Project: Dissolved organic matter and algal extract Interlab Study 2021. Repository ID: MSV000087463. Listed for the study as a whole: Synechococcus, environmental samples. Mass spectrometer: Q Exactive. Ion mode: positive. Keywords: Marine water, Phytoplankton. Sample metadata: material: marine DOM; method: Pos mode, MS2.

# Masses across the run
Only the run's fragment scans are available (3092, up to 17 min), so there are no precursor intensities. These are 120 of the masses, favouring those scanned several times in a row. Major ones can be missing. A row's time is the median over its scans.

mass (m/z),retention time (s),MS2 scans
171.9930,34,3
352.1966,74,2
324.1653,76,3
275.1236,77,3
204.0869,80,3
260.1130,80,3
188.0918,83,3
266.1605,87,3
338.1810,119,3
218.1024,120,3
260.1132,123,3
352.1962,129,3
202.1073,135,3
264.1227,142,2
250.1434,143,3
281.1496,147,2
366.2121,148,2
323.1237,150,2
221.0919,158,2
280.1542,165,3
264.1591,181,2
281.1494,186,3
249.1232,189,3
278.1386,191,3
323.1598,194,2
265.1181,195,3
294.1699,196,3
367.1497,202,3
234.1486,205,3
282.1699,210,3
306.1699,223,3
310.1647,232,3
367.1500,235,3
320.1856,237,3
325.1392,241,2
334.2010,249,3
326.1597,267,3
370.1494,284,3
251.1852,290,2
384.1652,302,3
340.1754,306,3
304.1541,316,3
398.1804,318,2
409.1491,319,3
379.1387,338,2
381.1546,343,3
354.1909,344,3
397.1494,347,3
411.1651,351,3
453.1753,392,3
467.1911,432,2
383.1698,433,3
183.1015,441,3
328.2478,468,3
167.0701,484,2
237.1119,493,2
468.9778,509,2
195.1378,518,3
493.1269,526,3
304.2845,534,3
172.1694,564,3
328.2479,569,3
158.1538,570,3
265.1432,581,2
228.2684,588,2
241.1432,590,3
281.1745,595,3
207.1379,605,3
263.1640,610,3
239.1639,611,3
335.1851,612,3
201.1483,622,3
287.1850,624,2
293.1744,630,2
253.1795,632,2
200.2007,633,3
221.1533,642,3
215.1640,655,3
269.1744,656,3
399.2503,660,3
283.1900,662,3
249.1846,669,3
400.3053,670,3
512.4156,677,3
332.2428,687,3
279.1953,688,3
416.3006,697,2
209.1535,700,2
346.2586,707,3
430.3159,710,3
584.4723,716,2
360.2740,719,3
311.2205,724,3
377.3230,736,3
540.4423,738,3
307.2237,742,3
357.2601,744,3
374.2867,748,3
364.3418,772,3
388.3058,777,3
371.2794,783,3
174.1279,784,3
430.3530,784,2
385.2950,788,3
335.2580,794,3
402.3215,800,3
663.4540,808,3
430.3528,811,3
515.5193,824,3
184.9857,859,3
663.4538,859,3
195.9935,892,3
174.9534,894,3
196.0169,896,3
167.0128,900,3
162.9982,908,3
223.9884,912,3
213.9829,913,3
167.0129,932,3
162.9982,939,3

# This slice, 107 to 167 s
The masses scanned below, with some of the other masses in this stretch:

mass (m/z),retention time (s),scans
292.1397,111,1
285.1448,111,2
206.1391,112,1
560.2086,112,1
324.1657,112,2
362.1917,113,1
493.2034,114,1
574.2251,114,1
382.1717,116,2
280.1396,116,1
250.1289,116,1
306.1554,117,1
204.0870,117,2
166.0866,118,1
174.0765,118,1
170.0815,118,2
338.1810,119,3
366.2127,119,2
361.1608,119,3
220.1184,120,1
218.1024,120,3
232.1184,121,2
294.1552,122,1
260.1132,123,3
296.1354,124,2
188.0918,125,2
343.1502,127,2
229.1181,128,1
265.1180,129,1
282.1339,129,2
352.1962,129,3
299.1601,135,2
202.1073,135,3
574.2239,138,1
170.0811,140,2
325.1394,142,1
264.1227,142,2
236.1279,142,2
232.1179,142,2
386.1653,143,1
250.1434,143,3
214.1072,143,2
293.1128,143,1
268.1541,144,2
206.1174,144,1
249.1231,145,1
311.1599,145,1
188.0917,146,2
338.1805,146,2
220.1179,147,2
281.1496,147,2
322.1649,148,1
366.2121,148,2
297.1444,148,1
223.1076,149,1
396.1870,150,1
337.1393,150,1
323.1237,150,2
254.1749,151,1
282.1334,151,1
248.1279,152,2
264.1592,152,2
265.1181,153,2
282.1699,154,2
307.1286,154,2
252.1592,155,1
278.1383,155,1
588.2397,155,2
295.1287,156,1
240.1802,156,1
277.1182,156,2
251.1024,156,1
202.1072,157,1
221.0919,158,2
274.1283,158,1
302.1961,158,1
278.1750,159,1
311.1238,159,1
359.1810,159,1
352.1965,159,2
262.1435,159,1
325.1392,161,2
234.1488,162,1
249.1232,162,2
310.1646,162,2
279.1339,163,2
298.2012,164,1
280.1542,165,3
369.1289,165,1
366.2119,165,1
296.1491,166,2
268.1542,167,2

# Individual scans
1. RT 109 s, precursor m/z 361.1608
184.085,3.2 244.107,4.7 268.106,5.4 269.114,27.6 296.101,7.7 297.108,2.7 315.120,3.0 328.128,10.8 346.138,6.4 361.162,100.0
Fragments: 315.120 C13H19N2O7+, 297.108 C13H17N2O6+, 269.114 C12H17N2O5+. C15H25N2O8+; most likely C15H24N2O8 as [M+H]+. No structure assigned. Class: Carboxylic acids and derivatives.

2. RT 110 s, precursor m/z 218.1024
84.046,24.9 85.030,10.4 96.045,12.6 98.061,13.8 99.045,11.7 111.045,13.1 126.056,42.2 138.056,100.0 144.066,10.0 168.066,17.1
Assigned ions: 168.066 C8H10NO3+, 138.056 C7H8NO2+, 126.056 C6H8NO2+, 111.045 C6H7O2+, 98.061 C5H8NO+, 84.046 C4H6NO+. The ion is C9H16NO5+.

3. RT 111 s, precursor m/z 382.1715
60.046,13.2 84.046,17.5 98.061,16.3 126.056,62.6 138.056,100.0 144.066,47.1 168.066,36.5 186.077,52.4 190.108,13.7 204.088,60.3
Fragments: 204.088 C8H14NO5+, 138.056 C7H8NO2+, 126.056 C6H8NO2+. Tentatively alpha-Fucp-(1->3)-GlcpNAcOMe, COC1OC(CO)C(O)C(OC2OC(C)C(O)C(O)C2O)C1NC(C)=O or a related isomer (C15H27NO10, [M+H]+). Class: Organooxygen compounds.

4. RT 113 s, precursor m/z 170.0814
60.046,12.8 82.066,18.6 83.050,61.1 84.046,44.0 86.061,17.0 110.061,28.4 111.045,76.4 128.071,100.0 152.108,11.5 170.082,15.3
Peaks explained: 128.071 C6H10NO2+, 111.045 C6H7O2+. The ion is C8H12NO3+.

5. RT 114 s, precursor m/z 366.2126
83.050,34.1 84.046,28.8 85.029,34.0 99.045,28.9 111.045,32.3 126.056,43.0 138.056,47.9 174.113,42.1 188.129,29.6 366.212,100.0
C16H32NO8+; most likely C16H31NO8 as [M+H]+. No structure assigned.

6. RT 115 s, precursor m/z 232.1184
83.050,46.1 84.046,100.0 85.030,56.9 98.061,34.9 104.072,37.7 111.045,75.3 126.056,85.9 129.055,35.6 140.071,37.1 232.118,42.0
Assigned ions: 126.056 C6H8NO2+, 84.046 C4H6NO+. The ion is C10H18NO5+.

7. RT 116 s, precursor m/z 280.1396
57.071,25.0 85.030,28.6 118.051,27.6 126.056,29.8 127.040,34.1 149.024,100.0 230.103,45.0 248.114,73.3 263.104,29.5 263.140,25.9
Fragment formulas: 248.114 C10H18NO6+, 230.103 C10H16NO5+, 149.024 C8H5O3+, 127.040 C6H7O3+. C11H22NO7+; most likely C11H21NO7 as [M+H]+. No structure assigned.

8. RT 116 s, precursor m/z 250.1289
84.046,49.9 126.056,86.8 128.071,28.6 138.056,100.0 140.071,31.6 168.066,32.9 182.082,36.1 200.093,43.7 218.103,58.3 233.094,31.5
Assigned ions: 218.103 C9H16NO5+, 138.056 C7H8NO2+, 126.056 C6H8NO2+, 84.046 C4H6NO+. C10H20NO6+; most likely C10H19NO6 as [M+H]+. No structure assigned. Class: Organooxygen compounds.

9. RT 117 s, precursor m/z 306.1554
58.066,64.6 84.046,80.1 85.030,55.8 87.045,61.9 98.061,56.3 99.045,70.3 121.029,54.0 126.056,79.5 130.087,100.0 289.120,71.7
Fragment formulas: 130.087 C6H12NO2+, 126.056 C6H8NO2+, 84.046 C4H6NO+. The ion is C13H24NO7+.

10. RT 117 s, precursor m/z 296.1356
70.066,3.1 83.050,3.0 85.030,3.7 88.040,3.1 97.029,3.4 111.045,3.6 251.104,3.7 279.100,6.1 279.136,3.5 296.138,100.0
Unassigned.

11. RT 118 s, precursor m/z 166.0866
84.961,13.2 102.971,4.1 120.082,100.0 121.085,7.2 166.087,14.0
The ion is C9H12NO2+.

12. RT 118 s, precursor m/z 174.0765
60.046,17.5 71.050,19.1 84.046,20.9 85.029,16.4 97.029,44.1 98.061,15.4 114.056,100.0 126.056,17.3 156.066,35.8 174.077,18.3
Fragments: 156.066 C7H10NO3+, 114.056 C5H8NO2+, 97.029 C5H5O2+, 84.046 C4H6NO+, 71.050 C4H7O+, 60.046 C2H6NO+. The ion is C7H12NO4+.

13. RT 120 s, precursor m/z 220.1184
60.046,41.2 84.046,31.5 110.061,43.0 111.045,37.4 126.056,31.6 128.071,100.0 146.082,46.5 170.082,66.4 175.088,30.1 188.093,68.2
Fragments: 188.093 C8H14NO4+, 170.082 C8H12NO3+, 146.082 C6H12NO3+, 128.071 C6H10NO2+, 110.061 C6H8NO+, 60.046 C2H6NO+. C9H18NO5+; most likely C9H17NO5 as [M+H]+. No structure assigned.

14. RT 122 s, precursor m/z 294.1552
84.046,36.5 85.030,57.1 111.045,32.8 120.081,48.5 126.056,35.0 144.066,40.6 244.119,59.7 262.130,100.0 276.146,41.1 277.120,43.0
Fragment formulas: 262.130 C11H20NO6+, 244.119 C11H18NO5+. C12H24NO7+; most likely C12H23NO7 as [M+H]+. No structure assigned.

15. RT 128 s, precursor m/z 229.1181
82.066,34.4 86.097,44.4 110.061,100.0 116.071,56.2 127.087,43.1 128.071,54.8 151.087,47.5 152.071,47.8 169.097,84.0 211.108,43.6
Assigned ions: 169.097 C8H13N2O2+, 152.071 C8H10NO2+, 151.087 C8H11N2O+, 128.071 C6H10NO2+, 116.071 C5H10NO2+, 110.061 C6H8NO+. The ion is C10H17N2O4+.
Chance of each structure for C10H18N2O5 [M+H-H2O]+: CC(=O)NC1C(O)OC(C)C(O)C1NC(C)=O (0.05) | 2,4-diacetamido-2,4,6-trideoxy-altrose, CC(=O)NC1C(C)OC(O)C(NC(C)=O)C1O (0.05) | other (0.90)

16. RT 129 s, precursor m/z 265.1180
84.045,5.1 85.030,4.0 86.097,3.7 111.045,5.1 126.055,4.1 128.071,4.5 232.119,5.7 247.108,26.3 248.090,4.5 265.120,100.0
Peaks explained: 247.108 C13H15N2O3+, 128.071 C6H10NO2+, 111.045 C6H7O2+, 84.045 C4H6NO+. C13H17N2O4+; most likely C13H16N2O4 as [M+H]+. No structure assigned.
Chance of each structure for C13H16N2O4 [M+H]+: Phenylacetylglutamine, NC(=O)CCC(NC(=O)Cc1ccccc1)C(=O)O (0.16) | other (0.84)

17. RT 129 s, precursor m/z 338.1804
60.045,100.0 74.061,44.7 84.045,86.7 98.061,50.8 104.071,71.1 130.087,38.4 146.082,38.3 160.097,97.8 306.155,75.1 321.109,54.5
Fragment formulas: 306.155 C13H24NO7+, 160.097 C7H14NO3+, 104.071 C4H10NO2+, 98.061 C5H8NO+, 84.045 C4H6NO+, 60.045 C2H6NO+. C14H28NO8+; most likely C14H27NO8 as [M+H]+. No structure assigned. Class: Organooxygen compounds.

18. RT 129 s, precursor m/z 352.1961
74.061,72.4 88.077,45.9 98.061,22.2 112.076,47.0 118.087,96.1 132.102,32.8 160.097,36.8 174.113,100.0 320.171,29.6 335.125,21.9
Assigned product ions: 174.113 C8H16NO3+, 118.087 C5H12NO2+, 112.076 C6H10NO+, 74.061 C3H8NO+. C15H30NO8+; most likely C15H29NO8 as [M+H]+. No structure assigned.

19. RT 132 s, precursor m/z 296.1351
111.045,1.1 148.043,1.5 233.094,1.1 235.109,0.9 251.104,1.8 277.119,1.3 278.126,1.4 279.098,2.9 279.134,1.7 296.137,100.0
Assigned product ions: 278.126 C12H16N5O3+, 111.045 C6H7O2+. Best formula C12H17N5O4 as [M+H]+; not identified further.

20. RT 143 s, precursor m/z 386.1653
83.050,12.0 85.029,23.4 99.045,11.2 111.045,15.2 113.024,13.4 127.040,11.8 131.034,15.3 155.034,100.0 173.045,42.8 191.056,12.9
Fragments: 173.045 C7H9O5+, 155.034 C7H7O4+. C14H28NO11+; most likely C14H24O11 as [M+NH4]+. No structure assigned.

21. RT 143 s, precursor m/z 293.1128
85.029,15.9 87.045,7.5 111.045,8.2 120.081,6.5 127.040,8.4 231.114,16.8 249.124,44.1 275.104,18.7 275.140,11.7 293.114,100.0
Assigned product ions: 275.104 C14H15N2O4+, 249.124 C13H17N2O3+, 231.114 C13H15N2O2+, 127.040 C6H7O3+, 111.045 C6H7O2+, 85.029 C4H5O2+. The ion is C14H17N2O5+.

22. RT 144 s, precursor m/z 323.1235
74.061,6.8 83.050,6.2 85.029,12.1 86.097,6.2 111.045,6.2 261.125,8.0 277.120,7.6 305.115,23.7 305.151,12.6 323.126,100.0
Peaks explained: 305.115 C15H17N2O5+, 261.125 C14H17N2O3+, 85.029 C4H5O2+. The ion is C15H19N2O6+.

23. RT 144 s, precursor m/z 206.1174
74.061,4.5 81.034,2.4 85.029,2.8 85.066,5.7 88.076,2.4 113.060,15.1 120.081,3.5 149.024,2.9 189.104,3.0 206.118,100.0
Peaks explained: 113.060 C6H9O2+, 85.066 C5H9O+, 74.061 C3H8NO+. The ion is C12H16NO2+.

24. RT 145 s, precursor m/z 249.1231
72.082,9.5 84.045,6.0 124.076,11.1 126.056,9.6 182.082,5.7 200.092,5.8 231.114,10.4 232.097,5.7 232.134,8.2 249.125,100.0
Assigned ions: 231.114 C13H15N2O2+, 126.056 C6H8NO2+, 124.076 C7H10NO+. Best ion formula, uncertain: C13H17N2O3+.

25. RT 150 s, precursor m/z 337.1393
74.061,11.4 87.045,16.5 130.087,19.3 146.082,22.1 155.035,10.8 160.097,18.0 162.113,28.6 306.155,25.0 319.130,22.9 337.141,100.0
Fragments: 319.130 C16H19N2O5+, 162.113 C7H16NO3+. The ion is C16H21N2O6+.

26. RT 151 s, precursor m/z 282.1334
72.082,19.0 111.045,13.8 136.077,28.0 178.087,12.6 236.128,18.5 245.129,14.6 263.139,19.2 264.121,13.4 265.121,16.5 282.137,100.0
C14H20NO5+; most likely C14H19NO5 as [M+H]+. No structure assigned.

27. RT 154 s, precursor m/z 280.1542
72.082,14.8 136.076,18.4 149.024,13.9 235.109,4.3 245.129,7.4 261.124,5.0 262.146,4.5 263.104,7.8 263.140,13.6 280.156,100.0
Assigned product ions: 149.024 C8H5O3+, 136.076 C8H10NO+, 72.082 C4H10N+. The ion is C15H22NO4+.

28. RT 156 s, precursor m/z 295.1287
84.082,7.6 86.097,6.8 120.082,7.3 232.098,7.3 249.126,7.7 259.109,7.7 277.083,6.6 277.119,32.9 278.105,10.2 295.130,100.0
Fragments: 277.119 C14H17N2O4+, 259.109 C14H15N2O3+, 249.126 C13H17N2O3+. [M+H]+ of C14H18N2O5, probably NC(=O)CCC(NC(Cc1ccccc1)C(=O)O)C(=O)O.
Chance of each structure for C14H18N2O5 [M+H]+: NC(=O)CCC(NC(Cc1ccccc1)C(=O)O)C(=O)O (0.75) | Glutamylphenylalanine, NC(CCC(=O)NC(Cc1ccccc1)C(=O)O)C(=O)O (0.15) | NC(CCC(=O)OC(=O)C(N)Cc1ccccc1)C(=O)O (0.03) | other (0.07)

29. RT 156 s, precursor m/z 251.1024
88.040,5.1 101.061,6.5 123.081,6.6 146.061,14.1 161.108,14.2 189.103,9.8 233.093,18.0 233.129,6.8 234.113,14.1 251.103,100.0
The ion is C12H15N2O4+.

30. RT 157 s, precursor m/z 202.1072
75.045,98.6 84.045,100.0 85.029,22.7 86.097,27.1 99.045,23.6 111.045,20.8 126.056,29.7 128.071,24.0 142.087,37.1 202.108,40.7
Peaks explained: 142.087 C7H12NO2+, 84.045 C4H6NO+, 75.045 C3H7O2+. The ion is C9H16NO4+.

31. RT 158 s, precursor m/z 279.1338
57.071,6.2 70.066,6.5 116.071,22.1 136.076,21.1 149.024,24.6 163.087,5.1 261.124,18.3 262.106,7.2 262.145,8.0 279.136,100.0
Assigned ions: 261.124 C14H17N2O3+, 149.024 C8H5O3+, 136.076 C8H10NO+, 116.071 C5H10NO2+. The ion is C14H19N2O4+.

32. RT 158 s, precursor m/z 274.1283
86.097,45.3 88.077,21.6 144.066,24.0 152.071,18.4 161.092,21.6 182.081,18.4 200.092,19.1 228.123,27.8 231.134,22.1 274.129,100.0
Peaks explained: 228.123 C11H18NO4+, 200.092 C9H14NO4+, 152.071 C8H10NO2+, 144.066 C6H10NO3+, 88.077 C4H10NO+, 86.097 C5H12N+. C12H20NO6+; most likely C12H19NO6 as [M+H]+. No structure assigned.

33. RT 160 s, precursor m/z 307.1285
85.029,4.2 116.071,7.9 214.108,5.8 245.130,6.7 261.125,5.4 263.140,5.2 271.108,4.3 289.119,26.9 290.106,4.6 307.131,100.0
Assigned ions: 289.119 C15H17N2O4+, 245.130 C14H17N2O2+, 214.108 C10H16NO4+, 116.071 C5H10NO2+. The ion is C15H19N2O5+.

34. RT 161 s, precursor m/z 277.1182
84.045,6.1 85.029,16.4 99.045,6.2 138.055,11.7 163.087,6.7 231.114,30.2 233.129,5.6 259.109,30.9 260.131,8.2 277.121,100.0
Appears at about the same time as scan 28, and together they fit one molecule, C14H18N2O5, as [M+H]+ there and [M+H-H2O]+ here. That would make the ion C14H17N2O4+.

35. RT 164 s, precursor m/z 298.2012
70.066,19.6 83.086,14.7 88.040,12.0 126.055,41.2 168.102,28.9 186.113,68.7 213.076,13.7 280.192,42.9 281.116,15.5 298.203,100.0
Fragment formulas: 280.192 C16H26NO3+, 186.113 C9H16NO3+, 168.102 C9H14NO2+, 126.055 C6H8NO2+. C16H28NO4+; most likely C16H27NO4 as [M+H]+. No structure assigned.

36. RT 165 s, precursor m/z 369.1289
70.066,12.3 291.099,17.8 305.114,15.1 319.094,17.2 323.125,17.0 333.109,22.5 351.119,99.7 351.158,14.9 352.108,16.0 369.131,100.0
Assigned ions: 351.119 C16H19N2O7+, 333.109 C16H17N2O6+, 323.125 C15H19N2O6+, 319.094 C15H15N2O6+, 305.114 C15H17N2O5+, 291.099 C14H15N2O5+. C16H21N2O8+; most likely C16H20N2O8 as [M+H]+. No structure assigned.

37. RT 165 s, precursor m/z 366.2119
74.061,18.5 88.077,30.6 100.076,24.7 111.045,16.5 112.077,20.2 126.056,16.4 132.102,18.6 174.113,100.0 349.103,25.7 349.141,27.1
Peaks explained: 174.113 C8H16NO3+, 132.102 C6H14NO2+, 112.077 C6H10NO+, 100.076 C5H10NO+, 88.077 C4H10NO+, 74.061 C3H8NO+. C16H32NO8+; most likely C16H31NO8 as [M+H]+. No structure assigned.

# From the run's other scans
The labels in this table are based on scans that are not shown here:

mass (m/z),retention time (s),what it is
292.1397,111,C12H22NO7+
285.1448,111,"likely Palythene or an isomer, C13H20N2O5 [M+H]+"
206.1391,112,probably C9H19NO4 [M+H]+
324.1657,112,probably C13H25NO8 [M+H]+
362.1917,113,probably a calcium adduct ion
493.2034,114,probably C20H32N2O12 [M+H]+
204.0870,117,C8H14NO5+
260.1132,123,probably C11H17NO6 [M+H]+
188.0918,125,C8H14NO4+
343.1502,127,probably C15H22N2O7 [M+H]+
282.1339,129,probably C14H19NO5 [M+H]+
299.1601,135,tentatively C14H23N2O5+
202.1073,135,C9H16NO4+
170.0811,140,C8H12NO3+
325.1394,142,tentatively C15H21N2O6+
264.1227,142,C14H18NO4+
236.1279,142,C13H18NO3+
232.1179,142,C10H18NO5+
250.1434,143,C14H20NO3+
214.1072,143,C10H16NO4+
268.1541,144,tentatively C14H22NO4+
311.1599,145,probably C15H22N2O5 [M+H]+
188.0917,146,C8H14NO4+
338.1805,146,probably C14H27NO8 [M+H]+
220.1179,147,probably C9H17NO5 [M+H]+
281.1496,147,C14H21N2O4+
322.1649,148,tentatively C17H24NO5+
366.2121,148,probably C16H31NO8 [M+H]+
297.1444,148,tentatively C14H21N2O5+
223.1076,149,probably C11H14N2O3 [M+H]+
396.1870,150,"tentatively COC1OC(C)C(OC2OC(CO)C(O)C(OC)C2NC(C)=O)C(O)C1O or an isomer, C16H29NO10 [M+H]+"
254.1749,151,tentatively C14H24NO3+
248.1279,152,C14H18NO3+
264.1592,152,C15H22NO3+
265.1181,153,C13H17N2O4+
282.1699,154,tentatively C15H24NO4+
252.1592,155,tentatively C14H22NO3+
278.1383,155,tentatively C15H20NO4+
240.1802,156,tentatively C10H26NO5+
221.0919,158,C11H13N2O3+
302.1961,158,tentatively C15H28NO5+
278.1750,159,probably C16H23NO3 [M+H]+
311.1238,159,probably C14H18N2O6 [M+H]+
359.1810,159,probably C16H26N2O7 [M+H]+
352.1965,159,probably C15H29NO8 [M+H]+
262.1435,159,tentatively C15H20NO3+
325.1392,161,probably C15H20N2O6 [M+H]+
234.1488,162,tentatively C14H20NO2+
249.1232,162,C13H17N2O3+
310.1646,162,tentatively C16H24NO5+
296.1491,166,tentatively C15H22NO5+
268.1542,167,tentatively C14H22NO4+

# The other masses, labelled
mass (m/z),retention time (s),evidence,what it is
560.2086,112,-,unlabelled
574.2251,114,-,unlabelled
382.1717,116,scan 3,"tentatively alpha-Fucp-(1->3)-GlcpNAcOMe or an isomer, C15H27NO10 [M+H]+"
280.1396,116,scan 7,probably C11H21NO7 [M+H]+
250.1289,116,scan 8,probably C10H19NO6 [M+H]+
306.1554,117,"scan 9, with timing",probably [M+H-H2O]+ of the molecule that gives 324.1657 (C13H25NO8)
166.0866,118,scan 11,C9H12NO2+
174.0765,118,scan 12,C7H12NO4+
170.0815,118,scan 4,C8H12NO3+
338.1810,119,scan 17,probably C14H27NO8 [M+H]+
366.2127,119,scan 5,probably C16H31NO8 [M+H]+
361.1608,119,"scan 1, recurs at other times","probably C15H24N2O8 [M+H]+ (perhaps background, or a peak's tail)"
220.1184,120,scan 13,probably C9H17NO5 [M+H]+
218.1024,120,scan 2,C9H16NO5+
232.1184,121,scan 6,C10H18NO5+
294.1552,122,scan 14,probably C12H23NO7 [M+H]+
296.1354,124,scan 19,probably C12H17N5O4 [M+H]+
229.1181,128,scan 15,C10H17N2O4+
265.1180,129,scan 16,probably C13H16N2O4 [M+H]+
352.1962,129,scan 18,probably C15H29NO8 [M+H]+
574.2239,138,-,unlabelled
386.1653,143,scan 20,probably C14H24O11 [M+NH4]+
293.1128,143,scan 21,C14H17N2O5+
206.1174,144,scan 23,C12H16NO2+
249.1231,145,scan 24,tentatively C13H17N2O3+
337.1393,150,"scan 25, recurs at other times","C16H21N2O6+ (perhaps background, or a peak's tail)"
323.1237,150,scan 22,C15H19N2O6+
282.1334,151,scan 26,probably C14H19NO5 [M+H]+
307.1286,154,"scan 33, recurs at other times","C15H19N2O5+ (perhaps background, or a peak's tail)"
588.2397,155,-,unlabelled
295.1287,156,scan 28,"likely NC(=O)CCC(NC(Cc1ccccc1)C(=O)O)C(=O)O, C14H18N2O5 [M+H]+"
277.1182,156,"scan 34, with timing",probably [M+H-H2O]+ of the molecule that gives 295.1287 (likely NC(=O)CCC(NC(Cc1ccccc1)C(=O)O)C(=O)O)
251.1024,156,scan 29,C12H15N2O4+
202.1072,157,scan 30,C9H16NO4+
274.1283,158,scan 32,probably C12H19NO6 [M+H]+
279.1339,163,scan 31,C14H19N2O4+
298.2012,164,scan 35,probably C16H27NO4 [M+H]+
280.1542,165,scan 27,C15H22NO4+
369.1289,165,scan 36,probably C16H20N2O8 [M+H]+
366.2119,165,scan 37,probably C16H31NO8 [M+H]+

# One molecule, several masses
- At 112 s, 2 masses probably come from one molecule, C13H25NO8: 324.1657 [M+H]+ and 306.1554 [M+H-H2O]+.
- At 156 s, 2 masses probably come from one molecule, likely NC(=O)CCC(NC(Cc1ccccc1)C(=O)O)C(=O)O (C14H18N2O5): 295.1287 [M+H]+ and 277.1182 [M+H-H2O]+.